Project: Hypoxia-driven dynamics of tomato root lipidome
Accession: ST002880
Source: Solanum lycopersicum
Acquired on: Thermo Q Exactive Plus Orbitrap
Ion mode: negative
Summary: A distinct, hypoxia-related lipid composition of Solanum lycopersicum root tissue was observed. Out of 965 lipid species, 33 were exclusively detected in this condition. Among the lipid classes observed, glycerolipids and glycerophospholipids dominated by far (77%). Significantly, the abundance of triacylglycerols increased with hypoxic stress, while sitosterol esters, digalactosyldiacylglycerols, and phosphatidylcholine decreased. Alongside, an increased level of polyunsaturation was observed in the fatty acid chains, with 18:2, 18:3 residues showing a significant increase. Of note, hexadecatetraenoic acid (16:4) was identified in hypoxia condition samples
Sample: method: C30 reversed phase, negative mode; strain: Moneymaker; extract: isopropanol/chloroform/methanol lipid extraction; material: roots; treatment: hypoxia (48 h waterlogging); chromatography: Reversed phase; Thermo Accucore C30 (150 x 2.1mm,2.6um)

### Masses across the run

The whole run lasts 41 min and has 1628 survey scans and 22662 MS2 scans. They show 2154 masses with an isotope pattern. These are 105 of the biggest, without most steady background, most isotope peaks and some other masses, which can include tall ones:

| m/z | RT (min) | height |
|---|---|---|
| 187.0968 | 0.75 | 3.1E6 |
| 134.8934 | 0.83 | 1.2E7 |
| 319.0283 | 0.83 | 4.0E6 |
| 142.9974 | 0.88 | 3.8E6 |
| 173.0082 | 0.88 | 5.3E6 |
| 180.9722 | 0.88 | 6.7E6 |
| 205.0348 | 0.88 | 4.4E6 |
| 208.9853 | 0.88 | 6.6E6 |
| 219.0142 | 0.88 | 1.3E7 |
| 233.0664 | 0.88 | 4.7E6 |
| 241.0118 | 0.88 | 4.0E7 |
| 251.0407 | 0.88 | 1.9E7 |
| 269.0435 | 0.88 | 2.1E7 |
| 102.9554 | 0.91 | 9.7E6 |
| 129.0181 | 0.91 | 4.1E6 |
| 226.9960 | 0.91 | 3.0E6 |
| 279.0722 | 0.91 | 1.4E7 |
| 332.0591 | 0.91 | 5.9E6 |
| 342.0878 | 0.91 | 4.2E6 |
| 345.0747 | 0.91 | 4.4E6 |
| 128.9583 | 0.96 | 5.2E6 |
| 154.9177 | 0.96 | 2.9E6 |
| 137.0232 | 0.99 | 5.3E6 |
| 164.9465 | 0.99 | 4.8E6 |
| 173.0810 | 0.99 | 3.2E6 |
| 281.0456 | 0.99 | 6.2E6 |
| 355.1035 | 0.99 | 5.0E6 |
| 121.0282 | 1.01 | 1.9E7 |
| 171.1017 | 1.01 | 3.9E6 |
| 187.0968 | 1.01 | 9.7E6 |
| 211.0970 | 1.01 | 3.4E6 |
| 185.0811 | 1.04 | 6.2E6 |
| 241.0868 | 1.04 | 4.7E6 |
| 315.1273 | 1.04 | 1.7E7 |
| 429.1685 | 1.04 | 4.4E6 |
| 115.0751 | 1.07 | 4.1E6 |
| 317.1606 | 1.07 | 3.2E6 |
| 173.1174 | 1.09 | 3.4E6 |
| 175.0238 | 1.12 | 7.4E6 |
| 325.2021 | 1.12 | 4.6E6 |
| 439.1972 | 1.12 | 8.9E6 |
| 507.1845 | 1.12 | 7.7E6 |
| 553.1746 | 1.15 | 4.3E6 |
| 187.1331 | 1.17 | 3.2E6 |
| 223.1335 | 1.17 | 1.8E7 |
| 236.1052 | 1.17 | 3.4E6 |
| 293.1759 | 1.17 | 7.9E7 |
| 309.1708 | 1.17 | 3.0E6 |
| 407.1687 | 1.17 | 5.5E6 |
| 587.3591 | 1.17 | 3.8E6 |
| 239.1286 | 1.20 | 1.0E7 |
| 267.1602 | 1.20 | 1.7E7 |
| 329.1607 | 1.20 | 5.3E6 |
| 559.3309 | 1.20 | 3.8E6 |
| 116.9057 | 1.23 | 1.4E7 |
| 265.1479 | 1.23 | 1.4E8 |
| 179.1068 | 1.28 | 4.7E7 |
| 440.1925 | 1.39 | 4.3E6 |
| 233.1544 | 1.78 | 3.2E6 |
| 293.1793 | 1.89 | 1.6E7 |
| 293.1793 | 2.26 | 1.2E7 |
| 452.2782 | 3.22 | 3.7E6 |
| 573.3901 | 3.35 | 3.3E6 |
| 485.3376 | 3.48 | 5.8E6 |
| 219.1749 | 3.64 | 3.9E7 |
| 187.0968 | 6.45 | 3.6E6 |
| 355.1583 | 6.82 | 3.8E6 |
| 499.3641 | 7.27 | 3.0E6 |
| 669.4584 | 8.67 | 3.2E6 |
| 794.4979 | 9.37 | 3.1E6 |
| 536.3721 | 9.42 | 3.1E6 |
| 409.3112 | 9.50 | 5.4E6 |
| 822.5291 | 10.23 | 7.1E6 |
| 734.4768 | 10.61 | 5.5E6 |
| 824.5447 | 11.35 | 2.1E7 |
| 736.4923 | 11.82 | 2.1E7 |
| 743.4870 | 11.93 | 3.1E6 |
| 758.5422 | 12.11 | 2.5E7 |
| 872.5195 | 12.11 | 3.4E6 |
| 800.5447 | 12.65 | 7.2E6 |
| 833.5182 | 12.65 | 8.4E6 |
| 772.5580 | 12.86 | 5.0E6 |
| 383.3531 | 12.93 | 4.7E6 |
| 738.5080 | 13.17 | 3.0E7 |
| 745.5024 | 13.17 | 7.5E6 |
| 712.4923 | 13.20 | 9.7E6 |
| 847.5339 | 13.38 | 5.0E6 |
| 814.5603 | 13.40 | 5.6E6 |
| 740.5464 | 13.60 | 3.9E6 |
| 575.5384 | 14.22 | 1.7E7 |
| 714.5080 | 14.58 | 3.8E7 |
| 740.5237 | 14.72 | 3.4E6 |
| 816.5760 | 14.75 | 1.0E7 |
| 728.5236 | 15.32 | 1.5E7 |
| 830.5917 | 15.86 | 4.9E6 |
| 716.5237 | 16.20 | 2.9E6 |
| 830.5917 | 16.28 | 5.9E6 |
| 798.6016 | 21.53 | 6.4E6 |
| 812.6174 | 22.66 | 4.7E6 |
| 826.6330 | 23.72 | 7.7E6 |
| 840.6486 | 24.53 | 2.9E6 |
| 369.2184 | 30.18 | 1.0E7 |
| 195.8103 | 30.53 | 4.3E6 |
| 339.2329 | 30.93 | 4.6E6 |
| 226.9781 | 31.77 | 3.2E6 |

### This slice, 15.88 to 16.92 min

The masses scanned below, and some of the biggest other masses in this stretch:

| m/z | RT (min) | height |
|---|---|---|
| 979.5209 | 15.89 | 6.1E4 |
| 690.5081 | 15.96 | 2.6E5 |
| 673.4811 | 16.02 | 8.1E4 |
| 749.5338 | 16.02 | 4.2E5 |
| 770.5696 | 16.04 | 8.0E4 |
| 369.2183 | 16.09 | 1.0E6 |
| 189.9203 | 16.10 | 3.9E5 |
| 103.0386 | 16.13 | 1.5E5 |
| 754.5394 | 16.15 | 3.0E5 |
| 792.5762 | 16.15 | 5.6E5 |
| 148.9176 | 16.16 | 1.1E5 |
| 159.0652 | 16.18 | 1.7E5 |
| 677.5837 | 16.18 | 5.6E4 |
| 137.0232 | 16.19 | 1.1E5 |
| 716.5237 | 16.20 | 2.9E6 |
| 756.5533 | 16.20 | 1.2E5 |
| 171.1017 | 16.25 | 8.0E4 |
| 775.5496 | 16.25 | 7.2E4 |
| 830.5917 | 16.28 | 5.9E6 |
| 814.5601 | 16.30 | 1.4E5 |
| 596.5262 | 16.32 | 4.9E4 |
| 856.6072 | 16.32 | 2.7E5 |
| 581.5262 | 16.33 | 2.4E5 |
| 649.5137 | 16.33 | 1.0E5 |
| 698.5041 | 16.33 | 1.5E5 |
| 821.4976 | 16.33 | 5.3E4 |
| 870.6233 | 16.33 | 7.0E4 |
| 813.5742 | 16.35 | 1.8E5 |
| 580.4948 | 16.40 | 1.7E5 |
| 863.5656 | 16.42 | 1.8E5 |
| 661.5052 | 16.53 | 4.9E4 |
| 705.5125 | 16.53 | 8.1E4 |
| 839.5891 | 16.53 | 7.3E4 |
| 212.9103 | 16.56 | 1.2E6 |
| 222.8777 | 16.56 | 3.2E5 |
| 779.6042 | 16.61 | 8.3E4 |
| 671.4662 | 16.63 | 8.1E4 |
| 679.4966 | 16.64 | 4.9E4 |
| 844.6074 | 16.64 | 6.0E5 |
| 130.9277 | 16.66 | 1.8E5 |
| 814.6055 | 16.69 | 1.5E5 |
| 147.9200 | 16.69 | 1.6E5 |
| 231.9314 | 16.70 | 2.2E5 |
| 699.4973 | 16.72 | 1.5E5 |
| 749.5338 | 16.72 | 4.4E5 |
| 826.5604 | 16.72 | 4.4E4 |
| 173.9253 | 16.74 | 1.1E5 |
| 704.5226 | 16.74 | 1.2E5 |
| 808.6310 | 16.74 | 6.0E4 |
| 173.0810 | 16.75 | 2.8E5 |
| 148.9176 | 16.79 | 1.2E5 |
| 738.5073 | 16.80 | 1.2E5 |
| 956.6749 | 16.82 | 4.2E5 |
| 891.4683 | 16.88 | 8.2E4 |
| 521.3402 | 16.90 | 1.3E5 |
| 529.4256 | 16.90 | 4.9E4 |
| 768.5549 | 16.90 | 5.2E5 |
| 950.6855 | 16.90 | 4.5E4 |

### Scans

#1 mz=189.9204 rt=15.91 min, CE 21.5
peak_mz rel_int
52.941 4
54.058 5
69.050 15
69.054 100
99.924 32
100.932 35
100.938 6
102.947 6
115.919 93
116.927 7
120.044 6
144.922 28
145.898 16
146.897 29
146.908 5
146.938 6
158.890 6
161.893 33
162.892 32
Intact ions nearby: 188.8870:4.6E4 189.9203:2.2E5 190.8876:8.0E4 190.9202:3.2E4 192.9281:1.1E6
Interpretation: Reads as inorganic or metal-containing ion. Confidence 0.80.

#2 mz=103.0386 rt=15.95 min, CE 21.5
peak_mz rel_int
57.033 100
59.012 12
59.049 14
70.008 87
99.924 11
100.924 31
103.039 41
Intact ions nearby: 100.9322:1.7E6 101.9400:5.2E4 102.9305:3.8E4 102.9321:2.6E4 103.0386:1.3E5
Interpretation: Precursor loses CO2 to 59.049, CH2O2 to 57.033.

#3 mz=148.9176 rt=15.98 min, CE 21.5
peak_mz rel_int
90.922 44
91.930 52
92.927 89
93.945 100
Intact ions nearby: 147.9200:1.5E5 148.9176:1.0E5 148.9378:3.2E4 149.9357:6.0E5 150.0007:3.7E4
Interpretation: Reads as inorganic or metal-containing ion. Confidence 0.80.

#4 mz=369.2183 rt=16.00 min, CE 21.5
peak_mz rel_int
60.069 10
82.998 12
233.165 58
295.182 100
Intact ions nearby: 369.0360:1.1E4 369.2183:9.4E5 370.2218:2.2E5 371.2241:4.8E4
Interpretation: Tentative composition C22H29N2O3-. Confidence 0.62.
Peak assignments:
  m/z 295.182 C19H23N2O- (loss of C3H6O2)
  m/z 233.165 C14H21N2O-

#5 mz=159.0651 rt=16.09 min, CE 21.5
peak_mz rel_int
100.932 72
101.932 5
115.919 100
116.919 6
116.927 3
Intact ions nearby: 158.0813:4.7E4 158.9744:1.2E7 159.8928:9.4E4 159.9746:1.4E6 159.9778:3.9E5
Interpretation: Reads as inorganic or metal-containing ion. Confidence 0.80. The spectrum may be mixed.

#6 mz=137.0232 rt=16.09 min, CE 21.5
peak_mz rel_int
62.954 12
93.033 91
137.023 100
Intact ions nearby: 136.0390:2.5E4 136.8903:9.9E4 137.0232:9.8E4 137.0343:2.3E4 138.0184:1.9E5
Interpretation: Reads as inorganic or metal-containing ion. This scan alone may not settle the call. Confidence 0.78. The spectrum may be mixed.

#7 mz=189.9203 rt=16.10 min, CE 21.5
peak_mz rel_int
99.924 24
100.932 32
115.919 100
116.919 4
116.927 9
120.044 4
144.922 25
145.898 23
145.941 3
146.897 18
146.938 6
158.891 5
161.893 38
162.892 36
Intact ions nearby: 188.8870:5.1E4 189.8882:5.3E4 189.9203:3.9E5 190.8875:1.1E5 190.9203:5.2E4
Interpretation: Reads as inorganic or metal-containing ion. Confidence 0.80.

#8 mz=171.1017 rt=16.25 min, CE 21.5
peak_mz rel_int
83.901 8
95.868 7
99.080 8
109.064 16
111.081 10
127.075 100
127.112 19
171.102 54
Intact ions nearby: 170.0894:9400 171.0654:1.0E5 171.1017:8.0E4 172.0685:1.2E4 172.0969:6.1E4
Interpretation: No confident match or formula. The spectrum may be mixed.

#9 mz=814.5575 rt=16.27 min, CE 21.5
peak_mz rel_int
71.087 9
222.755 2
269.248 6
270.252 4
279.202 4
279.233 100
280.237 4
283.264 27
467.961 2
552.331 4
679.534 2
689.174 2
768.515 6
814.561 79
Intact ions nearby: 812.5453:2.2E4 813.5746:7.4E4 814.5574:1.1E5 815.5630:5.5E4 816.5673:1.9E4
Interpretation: Composition C42H82NNaO10P-; not identified further. Another ion of the same compound would help confirm this. Confidence 0.94.
Peak assignments:
  m/z 814.561 C42H82NNaO10P- precursor
  m/z 768.515 C40H76NNaO9P- (loss of C2H6O)
  m/z 283.264 C18H35O2-
  m/z 279.233 C18H31O2-
  m/z 269.248 C17H33O2-
  m/z 71.087 C5H11-

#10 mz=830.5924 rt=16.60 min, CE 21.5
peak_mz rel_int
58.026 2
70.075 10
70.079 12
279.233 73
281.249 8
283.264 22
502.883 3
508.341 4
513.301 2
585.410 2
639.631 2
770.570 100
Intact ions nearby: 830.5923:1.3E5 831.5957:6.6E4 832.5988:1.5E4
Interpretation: [M+HCOO]- of PC 36:2, C44H84NO8P (rule-based lipid annotation).
Peak assignments:
  m/z 770.570 C43H81NO8P- (loss of C2H4O2)
  m/z 283.264 C18H35O2-
  m/z 281.249 C18H33O2-
  m/z 279.233 C18H31O2-

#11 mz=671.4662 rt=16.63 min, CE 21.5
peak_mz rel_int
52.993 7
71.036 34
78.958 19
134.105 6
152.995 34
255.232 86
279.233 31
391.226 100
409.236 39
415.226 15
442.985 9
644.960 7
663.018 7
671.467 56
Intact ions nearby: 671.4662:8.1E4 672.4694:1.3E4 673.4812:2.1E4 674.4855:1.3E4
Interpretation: Lipid: PA 16:0_18:2 (C37H69O8P, [M-H]-).
Peak assignments:
  m/z 671.467 C37H68O8P- precursor
  m/z 415.226 C21H36O6P-
  m/z 409.236 C19H38O7P-
  m/z 391.226 C19H36O6P-
  m/z 279.233 C18H31O2-
  m/z 255.232 C16H31O2-

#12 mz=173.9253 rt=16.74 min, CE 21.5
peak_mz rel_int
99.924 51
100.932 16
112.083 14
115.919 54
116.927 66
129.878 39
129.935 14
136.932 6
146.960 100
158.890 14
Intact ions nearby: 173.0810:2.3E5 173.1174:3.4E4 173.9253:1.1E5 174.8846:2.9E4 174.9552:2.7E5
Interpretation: Reads as inorganic or metal-containing ion. Confidence 0.80.

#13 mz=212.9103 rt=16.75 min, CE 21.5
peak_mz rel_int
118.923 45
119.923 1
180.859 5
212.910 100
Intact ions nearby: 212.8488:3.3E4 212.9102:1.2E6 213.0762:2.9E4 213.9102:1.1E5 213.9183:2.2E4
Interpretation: Reads as inorganic or metal-containing ion. Confidence 0.80.

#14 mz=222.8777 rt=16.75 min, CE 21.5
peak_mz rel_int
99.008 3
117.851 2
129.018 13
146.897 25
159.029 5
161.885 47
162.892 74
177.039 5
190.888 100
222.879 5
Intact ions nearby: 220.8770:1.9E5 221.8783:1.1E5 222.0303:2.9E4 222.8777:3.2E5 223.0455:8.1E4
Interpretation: Reads as inorganic or metal-containing ion. Confidence 0.80.

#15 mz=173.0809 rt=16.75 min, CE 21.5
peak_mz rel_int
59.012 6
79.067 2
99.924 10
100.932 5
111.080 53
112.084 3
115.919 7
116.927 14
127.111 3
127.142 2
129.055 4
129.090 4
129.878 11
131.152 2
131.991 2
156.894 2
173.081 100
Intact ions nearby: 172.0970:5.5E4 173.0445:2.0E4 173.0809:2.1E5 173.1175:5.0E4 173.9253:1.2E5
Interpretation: Reads as inorganic or metal-containing ion. This scan alone may not settle the call. Confidence 0.78.

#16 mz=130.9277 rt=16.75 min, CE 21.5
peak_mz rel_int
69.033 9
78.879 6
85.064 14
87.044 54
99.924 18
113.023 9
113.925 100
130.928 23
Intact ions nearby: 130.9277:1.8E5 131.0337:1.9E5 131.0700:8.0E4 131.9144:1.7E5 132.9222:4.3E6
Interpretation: Reads as inorganic or metal-containing ion. Confidence 0.80. The spectrum may be mixed.

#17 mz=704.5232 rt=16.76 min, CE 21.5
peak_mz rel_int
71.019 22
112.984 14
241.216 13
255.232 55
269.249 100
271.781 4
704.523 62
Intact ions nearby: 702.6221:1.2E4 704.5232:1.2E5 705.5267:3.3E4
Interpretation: Ion C38H75NO8P-, likely [M-H]- of C38H76NO8P; structure open. Confidence 0.99.
Peak assignments:
  m/z 704.523 C38H75NO8P- precursor
  m/z 269.249 C17H33O2-
  m/z 255.232 C16H31O2-

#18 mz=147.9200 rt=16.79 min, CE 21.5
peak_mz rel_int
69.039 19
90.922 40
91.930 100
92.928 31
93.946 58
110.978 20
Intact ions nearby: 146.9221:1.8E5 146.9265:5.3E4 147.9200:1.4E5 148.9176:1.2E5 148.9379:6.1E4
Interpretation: Reads as inorganic or metal-containing ion. Confidence 0.80.

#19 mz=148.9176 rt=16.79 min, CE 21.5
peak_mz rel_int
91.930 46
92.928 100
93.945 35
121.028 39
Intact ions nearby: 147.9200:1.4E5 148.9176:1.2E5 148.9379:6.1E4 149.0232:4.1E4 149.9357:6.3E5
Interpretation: Reads as inorganic or metal-containing ion. This scan alone may not settle the call. Confidence 0.78.

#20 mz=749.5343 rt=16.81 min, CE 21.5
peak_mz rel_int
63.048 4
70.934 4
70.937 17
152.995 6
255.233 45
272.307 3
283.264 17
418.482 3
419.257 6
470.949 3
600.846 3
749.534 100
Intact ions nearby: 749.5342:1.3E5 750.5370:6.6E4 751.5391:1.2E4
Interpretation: The fragments point to phosphatidylglycerol (or its isomer BMP): PG 16:0_18:0, C40H79O10P, [M-H]-.
Peak assignments:
  m/z 749.534 C40H78O10P- precursor
  m/z 419.257 C21H40O6P-
  m/z 283.264 C18H35O2-
  m/z 255.233 C16H31O2-
  m/z 152.995 C3H6O5P-

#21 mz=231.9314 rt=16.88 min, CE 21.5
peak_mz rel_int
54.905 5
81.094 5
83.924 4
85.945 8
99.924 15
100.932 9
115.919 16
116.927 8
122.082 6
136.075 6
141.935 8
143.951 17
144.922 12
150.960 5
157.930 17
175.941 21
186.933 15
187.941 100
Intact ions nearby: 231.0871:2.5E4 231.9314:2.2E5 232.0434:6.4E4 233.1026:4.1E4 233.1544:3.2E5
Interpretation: Reads as inorganic or metal-containing ion. Confidence 0.80.

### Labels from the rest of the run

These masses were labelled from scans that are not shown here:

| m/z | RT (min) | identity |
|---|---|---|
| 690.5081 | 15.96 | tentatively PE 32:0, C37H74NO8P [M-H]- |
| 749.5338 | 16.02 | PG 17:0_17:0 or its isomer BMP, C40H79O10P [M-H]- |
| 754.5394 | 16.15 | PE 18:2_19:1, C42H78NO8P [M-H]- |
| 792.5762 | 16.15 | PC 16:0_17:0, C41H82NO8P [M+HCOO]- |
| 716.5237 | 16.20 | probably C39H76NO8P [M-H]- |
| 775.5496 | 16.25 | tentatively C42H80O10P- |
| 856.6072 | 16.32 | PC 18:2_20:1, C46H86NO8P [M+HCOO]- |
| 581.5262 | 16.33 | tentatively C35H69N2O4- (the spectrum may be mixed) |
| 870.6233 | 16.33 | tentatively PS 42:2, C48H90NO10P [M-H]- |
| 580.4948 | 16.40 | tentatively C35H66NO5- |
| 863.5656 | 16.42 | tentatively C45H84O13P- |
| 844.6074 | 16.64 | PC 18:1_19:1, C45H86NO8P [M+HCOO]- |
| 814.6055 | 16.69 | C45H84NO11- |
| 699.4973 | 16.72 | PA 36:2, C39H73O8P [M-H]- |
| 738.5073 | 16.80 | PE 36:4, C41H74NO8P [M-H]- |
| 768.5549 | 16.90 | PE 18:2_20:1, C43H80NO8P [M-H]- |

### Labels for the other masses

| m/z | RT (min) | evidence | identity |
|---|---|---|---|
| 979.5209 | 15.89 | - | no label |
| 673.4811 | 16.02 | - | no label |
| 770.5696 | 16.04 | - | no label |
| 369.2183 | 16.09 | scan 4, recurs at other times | tentatively C22H29N2O3- (perhaps background, or a peak's tail) |
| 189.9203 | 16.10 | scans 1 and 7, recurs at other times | probably an inorganic or metal-containing ion (perhaps background, or a peak's tail) |
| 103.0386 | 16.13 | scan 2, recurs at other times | no label (perhaps background, or a peak's tail) |
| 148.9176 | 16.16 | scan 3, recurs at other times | probably an inorganic or metal-containing ion (perhaps background, or a peak's tail) |
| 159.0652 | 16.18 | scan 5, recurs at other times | probably an inorganic or metal-containing ion (perhaps background, or a peak's tail) |
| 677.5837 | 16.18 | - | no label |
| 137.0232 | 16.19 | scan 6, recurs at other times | probably an inorganic or metal-containing ion (perhaps background, or a peak's tail) |
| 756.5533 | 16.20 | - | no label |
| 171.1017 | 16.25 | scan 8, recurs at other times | no label (perhaps background, or a peak's tail) |
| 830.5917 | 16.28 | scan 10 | PC 36:2, C44H84NO8P [M+HCOO]- |
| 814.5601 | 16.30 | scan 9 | probably C42H82NNaO10P- |
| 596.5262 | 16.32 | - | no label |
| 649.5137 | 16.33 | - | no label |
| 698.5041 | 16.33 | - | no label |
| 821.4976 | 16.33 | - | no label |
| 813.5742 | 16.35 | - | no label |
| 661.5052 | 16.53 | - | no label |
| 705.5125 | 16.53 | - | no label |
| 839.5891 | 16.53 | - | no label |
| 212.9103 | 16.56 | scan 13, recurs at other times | probably an inorganic or metal-containing ion (perhaps background, or a peak's tail) |
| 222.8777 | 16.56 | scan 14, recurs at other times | probably an inorganic or metal-containing ion (perhaps background, or a peak's tail) |
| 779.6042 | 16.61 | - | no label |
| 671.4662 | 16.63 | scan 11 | PA 16:0_18:2, C37H69O8P [M-H]- |
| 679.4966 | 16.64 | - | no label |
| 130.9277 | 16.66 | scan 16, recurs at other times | probably an inorganic or metal-containing ion (perhaps background, or a peak's tail) |
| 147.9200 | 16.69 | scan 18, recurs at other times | probably an inorganic or metal-containing ion (perhaps background, or a peak's tail) |
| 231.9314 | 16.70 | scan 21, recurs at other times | probably an inorganic or metal-containing ion (perhaps background, or a peak's tail) |
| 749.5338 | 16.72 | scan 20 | PG 16:0_18:0 or its isomer BMP, C40H79O10P [M-H]- |
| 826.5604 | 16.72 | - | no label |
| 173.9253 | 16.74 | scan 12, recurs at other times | probably an inorganic or metal-containing ion (perhaps background, or a peak's tail) |
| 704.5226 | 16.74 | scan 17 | probably C38H76NO8P [M-H]- |
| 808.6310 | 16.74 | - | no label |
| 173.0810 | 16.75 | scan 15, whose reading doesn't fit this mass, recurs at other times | no label (perhaps background, or a peak's tail) |
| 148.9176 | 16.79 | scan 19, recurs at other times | probably an inorganic or metal-containing ion (perhaps background, or a peak's tail) |
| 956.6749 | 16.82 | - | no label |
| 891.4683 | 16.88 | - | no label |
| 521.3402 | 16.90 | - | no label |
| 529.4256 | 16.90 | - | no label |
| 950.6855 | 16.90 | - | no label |